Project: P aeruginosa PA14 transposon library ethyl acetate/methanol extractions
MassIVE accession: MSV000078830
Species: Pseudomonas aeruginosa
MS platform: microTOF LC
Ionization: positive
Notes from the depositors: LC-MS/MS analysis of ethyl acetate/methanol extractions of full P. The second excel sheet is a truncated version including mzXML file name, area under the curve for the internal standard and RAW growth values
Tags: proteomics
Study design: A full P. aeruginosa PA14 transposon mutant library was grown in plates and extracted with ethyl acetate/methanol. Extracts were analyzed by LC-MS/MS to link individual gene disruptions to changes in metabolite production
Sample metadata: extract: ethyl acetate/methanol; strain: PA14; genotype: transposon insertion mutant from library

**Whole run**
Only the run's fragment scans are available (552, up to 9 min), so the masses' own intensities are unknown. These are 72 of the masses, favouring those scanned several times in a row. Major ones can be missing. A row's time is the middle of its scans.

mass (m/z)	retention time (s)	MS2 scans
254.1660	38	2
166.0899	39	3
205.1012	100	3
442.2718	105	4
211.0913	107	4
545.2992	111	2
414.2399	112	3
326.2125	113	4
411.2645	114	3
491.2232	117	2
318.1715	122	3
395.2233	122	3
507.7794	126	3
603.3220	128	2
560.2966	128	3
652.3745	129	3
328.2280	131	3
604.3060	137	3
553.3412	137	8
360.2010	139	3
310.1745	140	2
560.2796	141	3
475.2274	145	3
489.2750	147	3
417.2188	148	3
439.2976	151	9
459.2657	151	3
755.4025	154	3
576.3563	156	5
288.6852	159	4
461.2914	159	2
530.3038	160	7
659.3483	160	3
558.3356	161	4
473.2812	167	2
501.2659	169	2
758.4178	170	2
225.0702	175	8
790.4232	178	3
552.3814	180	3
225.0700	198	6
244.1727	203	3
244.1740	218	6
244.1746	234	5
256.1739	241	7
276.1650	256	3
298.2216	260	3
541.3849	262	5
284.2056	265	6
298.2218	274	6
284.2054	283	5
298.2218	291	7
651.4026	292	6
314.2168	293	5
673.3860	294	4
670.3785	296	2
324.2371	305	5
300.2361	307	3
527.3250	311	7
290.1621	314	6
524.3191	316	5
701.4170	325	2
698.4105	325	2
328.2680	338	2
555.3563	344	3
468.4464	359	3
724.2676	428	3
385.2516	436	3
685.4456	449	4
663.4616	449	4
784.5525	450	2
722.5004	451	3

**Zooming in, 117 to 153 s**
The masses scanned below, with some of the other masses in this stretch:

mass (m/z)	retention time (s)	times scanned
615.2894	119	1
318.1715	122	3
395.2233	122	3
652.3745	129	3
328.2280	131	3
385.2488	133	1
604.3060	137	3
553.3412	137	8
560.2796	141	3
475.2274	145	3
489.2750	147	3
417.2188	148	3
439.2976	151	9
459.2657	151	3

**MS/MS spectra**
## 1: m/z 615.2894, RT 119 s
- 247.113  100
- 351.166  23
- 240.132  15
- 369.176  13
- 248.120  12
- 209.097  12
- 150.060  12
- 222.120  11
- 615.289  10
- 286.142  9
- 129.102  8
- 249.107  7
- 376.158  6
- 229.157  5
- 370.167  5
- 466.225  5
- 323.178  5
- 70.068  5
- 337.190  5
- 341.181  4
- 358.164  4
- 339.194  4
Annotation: C26H43N6O9S+; most likely C26H42N6O9S as [M+H]+. No structure assigned. (p = 0.94).
Peak assignments: 222.120 = C6H16N5O4+ | 150.060 = C5H12NO2S+ | 129.102 = C6H13N2O+
Possible structures for C26H42N6O9S [M+H]+ (probability): CSCCC(NC(=O)C1CCCN1C(=O)C(CCC(=O)O)NC(=O)C(CCCCN)NC(=O)C1CCC(=O)N1)C(=O)O (in silico) 0.22 | none of these 0.78

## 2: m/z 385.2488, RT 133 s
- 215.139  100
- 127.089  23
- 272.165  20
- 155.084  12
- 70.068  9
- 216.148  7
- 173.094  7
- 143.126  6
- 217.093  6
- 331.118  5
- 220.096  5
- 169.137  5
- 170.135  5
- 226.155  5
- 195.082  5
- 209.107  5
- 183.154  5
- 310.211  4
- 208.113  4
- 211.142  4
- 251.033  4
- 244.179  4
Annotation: C18H33N4O5+; most likely C18H32N4O5 as [M+H]+. No structure assigned. (p = 0.91).
Peak assignments: 310.211 = C16H28N3O3+ | 272.165 = C17H22NO2+ | 244.179 = C15H22N3+ | 226.155 = C11H20N3O2+ | 217.093 = C7H13N4O4+ | 215.139 = C10H19N2O3+ | 209.107 = C14H13N2+ | 208.113 = C15H14N+ | 195.082 = C14H11O+ | 155.084 = C12H11+
Possible structures for C18H32N4O5 [M+H]+ (probability): CC(C)CC(N)C(=O)NCC(=O)N1CCCC1C(=O)NC(C(=O)O)C(C)C (in silico) 0.09 | CCC(C)C(N)C(=O)NCC(=O)N1CCCC1C(=O)NC(C(=O)O)C(C)C (in silico) 0.07 | none of these 0.84

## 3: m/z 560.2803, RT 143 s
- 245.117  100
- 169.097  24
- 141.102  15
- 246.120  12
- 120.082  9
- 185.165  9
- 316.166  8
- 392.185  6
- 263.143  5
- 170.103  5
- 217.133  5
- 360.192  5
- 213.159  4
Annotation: [M+H]+ of C27H37N5O8; probably CC(N)C(=O)N1CCCC1C(=O)NC(Cc1ccccc1)C(=O)N1CCCC1C(=O)NC(CCC(=O)O)C(=O)O or a near isomer. (p = 0.73).
Peak assignments: 263.143 = C19H19O+ | 245.117 = C15H17O3+ | 217.133 = C13H17N2O+ | 213.159 = C11H21N2O2+ | 185.165 = C10H21N2O+ | 169.097 = C8H13N2O2+ | 141.102 = C7H13N2O+ | 120.082 = C8H10N+

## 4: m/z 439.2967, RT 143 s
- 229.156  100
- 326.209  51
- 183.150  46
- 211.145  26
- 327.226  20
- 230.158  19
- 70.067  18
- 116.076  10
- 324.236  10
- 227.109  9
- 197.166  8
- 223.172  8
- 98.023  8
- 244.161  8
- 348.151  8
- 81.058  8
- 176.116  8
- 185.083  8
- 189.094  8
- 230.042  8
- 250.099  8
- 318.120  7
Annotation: C22H39N4O5+; most likely C22H38N4O5 as [M+H]+. No structure assigned. This scan alone may not settle the call. (p = 0.79).
Peak assignments: 327.226 = C17H31N2O4+ | 229.156 = C11H21N2O3+ | 227.109 = C15H15O2+ | 223.172 = C14H23O2+ | 211.145 = C11H19N2O2+ | 197.166 = C11H21N2O+ | 183.150 = C10H19N2O+ | 98.023 = C4H4NO2+ | 70.067 = C4H8N+
Possible structures for C22H38N4O5 [M+H]+ (probability): CCC(C)C(N)C(=O)N1CCCC1C(=O)NC(CC(C)C)C(=O)N1CCCC1C(=O)O (in silico) 0.05 | CC(C)CC(N)C(=O)N1CCCC1C(=O)NC(CC(C)C)C(=O)N1CCCC1C(=O)O (in silico) 0.04 | CCC(C)C(NC(=O)C1CCCN1C(=O)C(N)CC(C)C)C(=O)N1CCCC1C(=O)O (in silico) 0.03 | none of these 0.88

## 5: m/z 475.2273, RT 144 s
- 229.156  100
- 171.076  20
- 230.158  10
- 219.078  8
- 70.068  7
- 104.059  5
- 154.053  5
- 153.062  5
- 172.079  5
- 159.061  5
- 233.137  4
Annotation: C20H35N4O7S+; most likely C20H34N4O7S as [M+H]+. No structure assigned. (p = 0.94).
Peak assignments: 171.076 = C7H11N2O3+ | 154.053 = C4H12NO3S+
Possible structures for C20H34N4O7S [M+H]+ (probability): CCC(C)C(NC(=O)C1CCCN1C(=O)C(CCSC)NC(=O)C(N)CC(=O)O)C(=O)O (in silico) 0.09 | CSCCC(NC(=O)C(N)CC(=O)O)C(=O)N1CCCC1C(=O)NC(CC(C)C)C(=O)O (in silico) 0.03 | none of these 0.88

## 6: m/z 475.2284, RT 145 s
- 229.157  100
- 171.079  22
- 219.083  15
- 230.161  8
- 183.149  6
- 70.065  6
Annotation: Ion formula C20H35N4O7S+; adduct and structure open. This scan alone may not settle the call. (p = 0.95).
Peak assignments: 219.083 = C13H15OS+ | 183.149 = C10H19N2O+ | 171.079 = C12H11O+ | 70.065 = C4H8N+

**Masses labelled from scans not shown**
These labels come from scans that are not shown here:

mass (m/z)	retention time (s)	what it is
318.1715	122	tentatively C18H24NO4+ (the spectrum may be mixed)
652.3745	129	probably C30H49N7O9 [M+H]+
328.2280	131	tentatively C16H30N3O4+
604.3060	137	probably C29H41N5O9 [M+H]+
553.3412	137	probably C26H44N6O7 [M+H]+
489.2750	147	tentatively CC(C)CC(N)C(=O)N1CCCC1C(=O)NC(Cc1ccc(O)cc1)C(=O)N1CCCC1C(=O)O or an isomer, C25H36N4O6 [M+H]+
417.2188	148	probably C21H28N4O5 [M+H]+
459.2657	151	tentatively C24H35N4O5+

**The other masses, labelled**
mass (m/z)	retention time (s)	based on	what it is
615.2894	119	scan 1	probably C26H42N6O9S [M+H]+
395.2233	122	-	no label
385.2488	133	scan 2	probably C18H32N4O5 [M+H]+
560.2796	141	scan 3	likely CC(N)C(=O)N1CCCC1C(=O)NC(Cc1ccccc1)C(=O)N1CCCC1C(=O)NC(CCC(=O)O)C(=O)O or an isomer, C27H37N5O8 [M+H]+
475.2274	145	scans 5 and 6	probably C20H34N4O7S [M+H]+
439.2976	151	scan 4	probably C22H38N4O5 [M+H]+